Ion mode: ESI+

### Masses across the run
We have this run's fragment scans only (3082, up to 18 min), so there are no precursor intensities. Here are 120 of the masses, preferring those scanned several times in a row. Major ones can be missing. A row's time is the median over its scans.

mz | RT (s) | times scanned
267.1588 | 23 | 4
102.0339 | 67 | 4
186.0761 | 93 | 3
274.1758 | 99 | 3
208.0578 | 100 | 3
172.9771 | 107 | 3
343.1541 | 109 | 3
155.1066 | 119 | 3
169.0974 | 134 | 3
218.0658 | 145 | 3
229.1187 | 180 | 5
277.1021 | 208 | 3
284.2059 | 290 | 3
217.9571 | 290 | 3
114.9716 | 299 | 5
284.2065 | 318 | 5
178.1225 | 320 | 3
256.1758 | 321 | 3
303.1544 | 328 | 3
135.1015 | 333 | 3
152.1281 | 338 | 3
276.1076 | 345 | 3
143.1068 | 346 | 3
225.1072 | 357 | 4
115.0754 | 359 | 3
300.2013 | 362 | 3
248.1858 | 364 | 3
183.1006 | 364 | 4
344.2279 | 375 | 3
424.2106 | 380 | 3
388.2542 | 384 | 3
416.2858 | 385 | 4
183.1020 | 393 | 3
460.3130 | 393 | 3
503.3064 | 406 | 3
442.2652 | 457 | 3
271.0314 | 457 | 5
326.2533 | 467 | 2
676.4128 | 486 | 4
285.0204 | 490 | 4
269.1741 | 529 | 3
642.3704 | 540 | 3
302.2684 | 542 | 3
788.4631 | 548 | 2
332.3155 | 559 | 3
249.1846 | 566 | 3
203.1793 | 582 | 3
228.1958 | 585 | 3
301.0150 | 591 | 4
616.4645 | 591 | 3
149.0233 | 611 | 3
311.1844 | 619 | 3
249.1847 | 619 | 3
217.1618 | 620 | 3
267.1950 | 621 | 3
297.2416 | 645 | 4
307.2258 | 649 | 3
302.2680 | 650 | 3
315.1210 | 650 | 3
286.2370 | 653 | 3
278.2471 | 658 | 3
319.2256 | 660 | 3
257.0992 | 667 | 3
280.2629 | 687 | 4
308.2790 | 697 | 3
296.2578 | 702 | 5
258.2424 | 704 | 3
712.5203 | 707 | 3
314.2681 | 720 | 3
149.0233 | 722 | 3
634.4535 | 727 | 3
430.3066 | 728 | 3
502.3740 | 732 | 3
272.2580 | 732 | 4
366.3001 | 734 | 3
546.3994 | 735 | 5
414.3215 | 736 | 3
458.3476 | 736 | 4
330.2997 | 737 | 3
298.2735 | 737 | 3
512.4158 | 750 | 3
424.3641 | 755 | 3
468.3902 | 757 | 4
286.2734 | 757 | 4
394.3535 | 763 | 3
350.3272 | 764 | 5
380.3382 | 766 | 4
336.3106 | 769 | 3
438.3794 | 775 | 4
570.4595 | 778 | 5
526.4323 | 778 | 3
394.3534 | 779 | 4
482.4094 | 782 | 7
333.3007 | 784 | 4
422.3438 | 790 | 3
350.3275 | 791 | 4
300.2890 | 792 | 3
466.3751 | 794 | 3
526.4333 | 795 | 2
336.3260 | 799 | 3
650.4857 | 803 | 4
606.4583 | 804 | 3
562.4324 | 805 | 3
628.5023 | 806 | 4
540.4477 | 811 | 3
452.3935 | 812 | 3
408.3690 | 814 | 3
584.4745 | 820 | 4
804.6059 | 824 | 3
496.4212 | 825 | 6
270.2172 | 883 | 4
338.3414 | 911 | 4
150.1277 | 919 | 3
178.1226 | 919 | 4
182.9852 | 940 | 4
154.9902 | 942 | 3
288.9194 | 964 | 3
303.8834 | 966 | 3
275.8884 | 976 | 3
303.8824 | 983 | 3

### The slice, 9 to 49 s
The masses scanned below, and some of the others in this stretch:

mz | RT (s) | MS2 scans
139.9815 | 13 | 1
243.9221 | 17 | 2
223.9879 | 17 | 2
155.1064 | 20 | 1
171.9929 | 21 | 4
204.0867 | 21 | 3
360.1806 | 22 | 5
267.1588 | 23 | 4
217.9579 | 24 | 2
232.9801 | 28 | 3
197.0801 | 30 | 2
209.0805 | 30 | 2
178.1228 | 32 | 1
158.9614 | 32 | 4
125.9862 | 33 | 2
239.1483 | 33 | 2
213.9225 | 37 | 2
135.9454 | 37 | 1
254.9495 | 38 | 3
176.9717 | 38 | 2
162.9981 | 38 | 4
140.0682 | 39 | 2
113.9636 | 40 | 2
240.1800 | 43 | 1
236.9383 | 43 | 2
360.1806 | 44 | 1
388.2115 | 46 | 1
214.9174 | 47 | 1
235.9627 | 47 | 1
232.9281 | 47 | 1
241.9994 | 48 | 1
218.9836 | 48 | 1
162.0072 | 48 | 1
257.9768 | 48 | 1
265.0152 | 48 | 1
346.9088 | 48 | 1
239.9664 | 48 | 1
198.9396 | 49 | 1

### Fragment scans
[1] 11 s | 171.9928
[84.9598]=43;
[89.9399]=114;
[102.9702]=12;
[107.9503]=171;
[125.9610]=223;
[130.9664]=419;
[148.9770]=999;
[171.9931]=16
Likely inorganic or metal-containing ion.

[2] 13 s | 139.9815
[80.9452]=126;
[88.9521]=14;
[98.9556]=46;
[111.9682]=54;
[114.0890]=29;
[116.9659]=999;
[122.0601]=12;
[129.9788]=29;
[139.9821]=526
Likely inorganic or metal-containing ion.

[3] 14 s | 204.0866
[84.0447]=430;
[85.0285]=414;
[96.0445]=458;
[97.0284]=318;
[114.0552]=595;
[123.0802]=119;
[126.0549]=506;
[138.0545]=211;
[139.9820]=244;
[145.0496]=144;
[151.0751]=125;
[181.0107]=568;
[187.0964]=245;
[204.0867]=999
Ion formula C8H14NO5+; adduct and structure open.
Annotated peaks: m/z 204.0867 precursor | m/z 145.0496 C6H9O4+ | m/z 138.0545 C7H8NO2+ | m/z 126.0549 C6H8NO2+ | m/z 114.0552 C5H8NO2+ | m/z 97.0284 C5H5O2+ | m/z 96.0445 C5H6NO+ | m/z 85.0285 C4H5O2+ | m/z 84.0447 C4H6NO+

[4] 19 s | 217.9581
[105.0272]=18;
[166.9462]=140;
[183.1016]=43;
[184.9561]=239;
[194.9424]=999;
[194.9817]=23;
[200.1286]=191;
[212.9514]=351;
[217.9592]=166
Likely inorganic or metal-containing ion.

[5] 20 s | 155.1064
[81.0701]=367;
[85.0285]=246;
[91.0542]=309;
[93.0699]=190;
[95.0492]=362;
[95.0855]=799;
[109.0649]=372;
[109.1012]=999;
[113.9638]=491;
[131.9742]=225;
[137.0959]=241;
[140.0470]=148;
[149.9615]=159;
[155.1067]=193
Ion C9H15O2+, likely [M+H]+ of C9H14O2; structure open.
Candidates for C9H14O2 [M+H]+, with the chance of each: 4-Oxo-2-nonenal, CCCCCC(=O)C=CC=O (6%) | 5-pentyl-3H-furan-2-one, CCCCCC1=CCC(=O)O1 (6%) | 2-propan-2-ylcyclohexane-1,4-dione, CC(C)C1CC(=O)CCC1=O (3%) | something else (85%)
Annotated peaks: m/z 155.1067 precursor | m/z 137.0959 C9H13O+ | m/z 109.1012 C8H13+ | m/z 109.0649 C7H9O+ | m/z 95.0855 C7H11+ | m/z 95.0492 C6H7O+ | m/z 93.0699 C7H9+ | m/z 91.0542 C7H7+ | m/z 85.0285 C4H5O2+ | m/z 81.0701 C6H9+

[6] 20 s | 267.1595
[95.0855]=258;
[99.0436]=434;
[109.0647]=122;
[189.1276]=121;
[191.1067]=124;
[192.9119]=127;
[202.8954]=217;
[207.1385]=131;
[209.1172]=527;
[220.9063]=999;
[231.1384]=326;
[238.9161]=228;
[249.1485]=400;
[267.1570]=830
Mass differences fit H2O to 249.1485, 2 H2O to 231.1384, C2H4O2 to 207.1385. Fragments with one fitting formula: 95.0855 C7H11+. No confident formula. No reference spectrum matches.

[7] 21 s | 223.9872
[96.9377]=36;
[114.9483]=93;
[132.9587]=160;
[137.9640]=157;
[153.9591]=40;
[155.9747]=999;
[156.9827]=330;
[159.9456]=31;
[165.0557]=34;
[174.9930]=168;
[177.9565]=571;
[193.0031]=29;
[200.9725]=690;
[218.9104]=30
Likely inorganic or metal-containing ion.

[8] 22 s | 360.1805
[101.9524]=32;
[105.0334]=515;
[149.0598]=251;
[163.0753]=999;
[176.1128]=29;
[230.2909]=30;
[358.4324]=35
Best ion formula, uncertain: C20H26NO5+.
Candidates for C20H22O5 [M+NH4]+, with the chance of each: Di(propylene glycol) dibenzoate, CC(COCC(C)OC(=O)c1ccccc1)OC(=O)c1ccccc1 (29%) | 2-(2-benzoyloxypropoxy)propyl benzoate, CC(COC(=O)c1ccccc1)OCC(C)OC(=O)c1ccccc1 (19%) | 2-(1-benzoyloxypropan-2-yloxy)propyl benzoate, CC(COC(=O)c1ccccc1)OC(C)COC(=O)c1ccccc1 (6%) | 3-(3-benzoyloxypropoxy)propyl benzoate, O=C(OCCCOCCCOC(=O)c1ccccc1)c1ccccc1 (4%) | something else (42%)
Annotated peaks: m/z 163.0753 C10H11O2+ | m/z 149.0598 C9H9O2+ | m/z 105.0334 C7H5O+

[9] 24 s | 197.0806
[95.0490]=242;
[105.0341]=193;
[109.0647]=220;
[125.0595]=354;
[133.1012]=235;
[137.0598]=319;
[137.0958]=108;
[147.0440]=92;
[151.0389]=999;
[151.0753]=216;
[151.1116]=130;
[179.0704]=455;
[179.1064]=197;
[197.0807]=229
Tentatively beta-Hydroxypropiovanillone, COc1cc(C(=O)CCO)ccc1O or a related isomer (C10H12O4, [M+H]+).
Candidates for C10H12O4 [M+H]+, with the chance of each: beta-Hydroxypropiovanillone, COc1cc(C(=O)CCO)ccc1O (33%) | 3-hydroxy-1-(3-hydroxy-4-methoxyphenyl)propan-1-one, COc1ccc(C(=O)CCO)cc1O (3%) | something else (64%)
Annotated peaks: m/z 197.0807 precursor | m/z 179.0704 C10H11O3+ | m/z 151.0753 C9H11O2+ | m/z 151.0389 C8H7O3+ | m/z 147.0440 C9H7O2+ | m/z 137.0598 C8H9O2+ | m/z 125.0595 C7H9O2+ | m/z 109.0647 C7H9O+ | m/z 105.0341 C7H5O+ | m/z 95.0490 C6H7O+

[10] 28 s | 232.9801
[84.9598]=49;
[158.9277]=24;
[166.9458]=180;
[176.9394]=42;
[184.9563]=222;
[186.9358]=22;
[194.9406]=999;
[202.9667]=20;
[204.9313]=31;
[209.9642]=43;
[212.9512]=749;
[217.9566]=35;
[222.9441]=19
Likely inorganic or metal-containing ion.

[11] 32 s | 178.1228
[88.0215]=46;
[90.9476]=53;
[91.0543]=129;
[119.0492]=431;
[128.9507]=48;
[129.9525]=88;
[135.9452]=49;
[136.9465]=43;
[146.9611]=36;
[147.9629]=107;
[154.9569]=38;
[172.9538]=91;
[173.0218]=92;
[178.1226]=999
Ion formula C11H16NO+; adduct and structure open.

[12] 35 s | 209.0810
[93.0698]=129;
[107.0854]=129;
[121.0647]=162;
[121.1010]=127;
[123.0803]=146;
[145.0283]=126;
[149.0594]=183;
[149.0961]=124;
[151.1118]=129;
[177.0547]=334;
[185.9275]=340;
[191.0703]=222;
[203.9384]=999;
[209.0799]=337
Ion formula C11H13O4+; adduct and structure open.
Candidates, with the chance of each: Sinapaldehyde, COc1cc(C=CC=O)cc(OC)c1O as [M+H]+ (8%) | Genipin, COC(=O)C1=COC(O)C2C(CO)=CCC12 as [M+H-H2O]+ (8%) | something else (84%)
Annotated peaks: m/z 209.0799 precursor | m/z 191.0703 C11H11O3+ | m/z 177.0547 C10H9O3+ | m/z 149.0594 C9H9O2+ | m/z 145.0283 C9H5O2+ | m/z 123.0803 C8H11O+ | m/z 121.1010 C9H13+ | m/z 121.0647 C8H9O+ | m/z 107.0854 C8H11+ | m/z 93.0698 C7H9+

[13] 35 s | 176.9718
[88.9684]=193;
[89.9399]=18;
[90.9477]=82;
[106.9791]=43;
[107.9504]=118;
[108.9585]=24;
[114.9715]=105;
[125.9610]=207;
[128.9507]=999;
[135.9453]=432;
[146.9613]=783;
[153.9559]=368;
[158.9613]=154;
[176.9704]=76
Likely inorganic or metal-containing ion.

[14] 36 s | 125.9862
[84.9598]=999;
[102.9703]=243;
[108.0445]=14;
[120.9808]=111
Probably not a sample metabolite as such: calcium adduct ion, CaC3H4NO2+.

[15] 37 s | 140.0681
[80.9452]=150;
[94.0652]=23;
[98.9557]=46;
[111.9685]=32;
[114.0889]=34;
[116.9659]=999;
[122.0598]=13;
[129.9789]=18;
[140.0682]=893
Likely inorganic or metal-containing ion.

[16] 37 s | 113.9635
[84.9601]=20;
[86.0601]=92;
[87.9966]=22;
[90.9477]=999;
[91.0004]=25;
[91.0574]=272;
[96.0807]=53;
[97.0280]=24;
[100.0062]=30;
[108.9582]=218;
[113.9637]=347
No confident formula. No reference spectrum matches.

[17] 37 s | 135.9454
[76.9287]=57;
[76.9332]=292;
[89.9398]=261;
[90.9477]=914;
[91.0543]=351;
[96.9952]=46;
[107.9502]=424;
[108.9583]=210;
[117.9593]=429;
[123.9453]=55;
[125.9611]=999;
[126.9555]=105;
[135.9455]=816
Likely inorganic or metal-containing ion.

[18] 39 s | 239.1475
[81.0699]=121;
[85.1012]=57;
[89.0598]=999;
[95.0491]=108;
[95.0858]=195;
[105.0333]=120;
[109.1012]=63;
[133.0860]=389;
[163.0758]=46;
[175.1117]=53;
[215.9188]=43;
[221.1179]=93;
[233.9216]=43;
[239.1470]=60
Likely pentaethylene glycol, OCCOCCOCCOCCOCCO (C10H22O6, [M+H]+).
Candidates for C10H22O6 [M+H]+, with the chance of each: pentaethylene glycol, OCCOCCOCCOCCOCCO (73%) | something else (27%)
Annotated peaks: m/z 239.1470 precursor | m/z 133.0860 C6H13O3+ | m/z 109.1012 C8H13+ | m/z 105.0333 C7H5O+ | m/z 95.0858 C7H11+ | m/z 95.0491 C6H7O+ | m/z 89.0598 C4H9O2+ | m/z 85.1012 C6H13+ | m/z 81.0699 C6H9+

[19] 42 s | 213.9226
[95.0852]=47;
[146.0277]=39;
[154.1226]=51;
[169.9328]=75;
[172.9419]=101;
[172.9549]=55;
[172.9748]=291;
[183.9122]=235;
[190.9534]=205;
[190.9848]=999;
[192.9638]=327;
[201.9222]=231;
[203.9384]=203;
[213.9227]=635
Likely inorganic or metal-containing ion.

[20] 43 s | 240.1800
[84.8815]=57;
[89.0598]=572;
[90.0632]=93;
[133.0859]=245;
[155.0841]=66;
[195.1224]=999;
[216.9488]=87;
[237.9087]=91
[M+NH4]+ of C10H22O5; best candidate, uncertain: 3,6,9,12-Tetraoxatetradecan-1-ol, CCOCCOCCOCCOCCO.
Candidates for C10H22O5 [M+NH4]+, with the chance of each: 3,6,9,12-Tetraoxatetradecan-1-ol, CCOCCOCCOCCOCCO (60%) | something else (40%)
Annotated peaks: m/z 195.1224 C8H19O5+ | m/z 89.0598 C4H9O2+

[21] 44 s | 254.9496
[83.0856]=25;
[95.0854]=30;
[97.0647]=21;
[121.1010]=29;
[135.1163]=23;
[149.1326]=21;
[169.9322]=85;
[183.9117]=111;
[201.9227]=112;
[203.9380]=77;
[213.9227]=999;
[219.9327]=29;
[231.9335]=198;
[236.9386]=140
Likely inorganic or metal-containing ion.

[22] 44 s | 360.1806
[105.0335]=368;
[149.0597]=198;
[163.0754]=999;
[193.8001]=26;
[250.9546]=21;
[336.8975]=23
Best ion formula, uncertain: C20H26NO5+.
Candidates for C20H22O5 [M+NH4]+, with the chance of each: Di(propylene glycol) dibenzoate, CC(COCC(C)OC(=O)c1ccccc1)OC(=O)c1ccccc1 (29%) | 2-(2-benzoyloxypropoxy)propyl benzoate, CC(COC(=O)c1ccccc1)OCC(C)OC(=O)c1ccccc1 (19%) | 2-(1-benzoyloxypropan-2-yloxy)propyl benzoate, CC(COC(=O)c1ccccc1)OC(C)COC(=O)c1ccccc1 (6%) | 3-(3-benzoyloxypropoxy)propyl benzoate, O=C(OCCCOCCCOC(=O)c1ccccc1)c1ccccc1 (4%) | something else (42%)
Annotated peaks: m/z 163.0754 C10H11O2+ | m/z 149.0597 C9H9O2+ | m/z 105.0335 C7H5O+

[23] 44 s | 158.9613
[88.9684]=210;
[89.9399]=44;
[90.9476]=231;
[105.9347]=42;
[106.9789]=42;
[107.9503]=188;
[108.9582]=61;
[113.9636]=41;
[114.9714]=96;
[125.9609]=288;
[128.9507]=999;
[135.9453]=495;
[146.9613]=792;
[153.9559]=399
Likely salt cluster ion.

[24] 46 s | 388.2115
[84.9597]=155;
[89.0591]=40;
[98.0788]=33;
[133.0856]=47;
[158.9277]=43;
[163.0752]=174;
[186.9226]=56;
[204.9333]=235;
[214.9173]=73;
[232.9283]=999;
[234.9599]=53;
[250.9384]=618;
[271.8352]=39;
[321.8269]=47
Best ion formula, uncertain: C22H30NO5+. The call may need more than this one scan. Much of the strong signal is not assigned to this ion.

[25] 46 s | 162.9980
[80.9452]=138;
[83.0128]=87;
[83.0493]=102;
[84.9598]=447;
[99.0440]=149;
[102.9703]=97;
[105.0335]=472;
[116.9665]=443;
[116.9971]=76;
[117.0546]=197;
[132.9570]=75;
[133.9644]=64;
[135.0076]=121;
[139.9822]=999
Likely inorganic or metal-containing ion. A better scan would help confirm this.

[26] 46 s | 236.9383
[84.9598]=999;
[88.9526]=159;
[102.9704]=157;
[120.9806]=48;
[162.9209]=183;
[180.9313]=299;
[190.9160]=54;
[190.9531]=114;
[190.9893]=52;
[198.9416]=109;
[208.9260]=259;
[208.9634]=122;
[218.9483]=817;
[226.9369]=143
Likely inorganic or metal-containing ion.

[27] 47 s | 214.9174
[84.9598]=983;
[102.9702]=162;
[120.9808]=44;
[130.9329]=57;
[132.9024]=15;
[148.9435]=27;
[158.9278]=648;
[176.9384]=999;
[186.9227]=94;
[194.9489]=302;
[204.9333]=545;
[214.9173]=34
Likely inorganic or metal-containing ion.

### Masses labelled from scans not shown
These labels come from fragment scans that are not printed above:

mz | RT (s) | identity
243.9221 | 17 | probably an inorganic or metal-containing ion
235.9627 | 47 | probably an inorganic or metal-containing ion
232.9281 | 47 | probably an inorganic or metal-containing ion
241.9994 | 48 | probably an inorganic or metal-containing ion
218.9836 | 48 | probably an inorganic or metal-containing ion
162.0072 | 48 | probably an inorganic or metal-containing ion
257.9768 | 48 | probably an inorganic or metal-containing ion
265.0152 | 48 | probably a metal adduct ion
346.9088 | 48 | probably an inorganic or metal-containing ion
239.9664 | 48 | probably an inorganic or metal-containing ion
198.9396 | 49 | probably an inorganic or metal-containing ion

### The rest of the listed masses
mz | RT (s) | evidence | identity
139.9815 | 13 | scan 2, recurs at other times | probably an inorganic or metal-containing ion (perhaps background, or a peak's tail)
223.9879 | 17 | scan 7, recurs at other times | probably an inorganic or metal-containing ion (perhaps background, or a peak's tail)
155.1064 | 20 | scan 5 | probably C9H14O2 [M+H]+
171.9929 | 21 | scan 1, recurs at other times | probably an inorganic or metal-containing ion (perhaps background, or a peak's tail)
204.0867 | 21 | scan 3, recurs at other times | C8H14NO5+ (perhaps background, or a peak's tail)
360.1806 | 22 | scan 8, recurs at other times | tentatively C20H26NO5+ (perhaps background, or a peak's tail)
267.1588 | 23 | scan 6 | unassigned
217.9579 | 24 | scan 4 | probably an inorganic or metal-containing ion
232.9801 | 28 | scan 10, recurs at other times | probably an inorganic or metal-containing ion (perhaps background, or a peak's tail)
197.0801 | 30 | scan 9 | tentatively beta-Hydroxypropiovanillone or an isomer, C10H12O4 [M+H]+
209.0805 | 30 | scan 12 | C11H13O4+
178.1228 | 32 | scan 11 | probably C11H16NO+
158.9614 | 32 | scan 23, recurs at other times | probably a salt cluster ion (perhaps background, or a peak's tail)
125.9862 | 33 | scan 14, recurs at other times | probably a calcium adduct ion (perhaps background, or a peak's tail)
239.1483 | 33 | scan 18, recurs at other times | likely pentaethylene glycol, C10H22O6 [M+H]+, usually a lab contaminant (perhaps background, or a peak's tail)
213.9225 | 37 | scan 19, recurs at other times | probably an inorganic or metal-containing ion (perhaps background, or a peak's tail)
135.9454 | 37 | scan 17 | probably an inorganic or metal-containing ion
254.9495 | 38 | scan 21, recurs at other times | probably an inorganic or metal-containing ion (perhaps background, or a peak's tail)
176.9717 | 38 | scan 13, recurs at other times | probably an inorganic or metal-containing ion (perhaps background, or a peak's tail)
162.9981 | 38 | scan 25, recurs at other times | probably an inorganic or metal-containing ion (perhaps background, or a peak's tail)
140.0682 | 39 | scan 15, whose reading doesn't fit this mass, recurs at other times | unassigned (perhaps background, or a peak's tail)
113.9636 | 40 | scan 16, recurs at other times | unassigned (perhaps background, or a peak's tail)
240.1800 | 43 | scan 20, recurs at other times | tentatively 3,6,9,12-Tetraoxatetradecan-1-ol, C10H22O5 [M+NH4]+, usually a lab contaminant (perhaps background, or a peak's tail)
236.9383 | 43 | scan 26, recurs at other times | probably an inorganic or metal-containing ion (perhaps background, or a peak's tail)
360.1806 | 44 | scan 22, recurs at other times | tentatively C20H26NO5+ (perhaps background, or a peak's tail)
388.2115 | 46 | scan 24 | tentatively C22H30NO5+ (the spectrum may be mixed)
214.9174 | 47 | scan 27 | probably an inorganic or metal-containing ion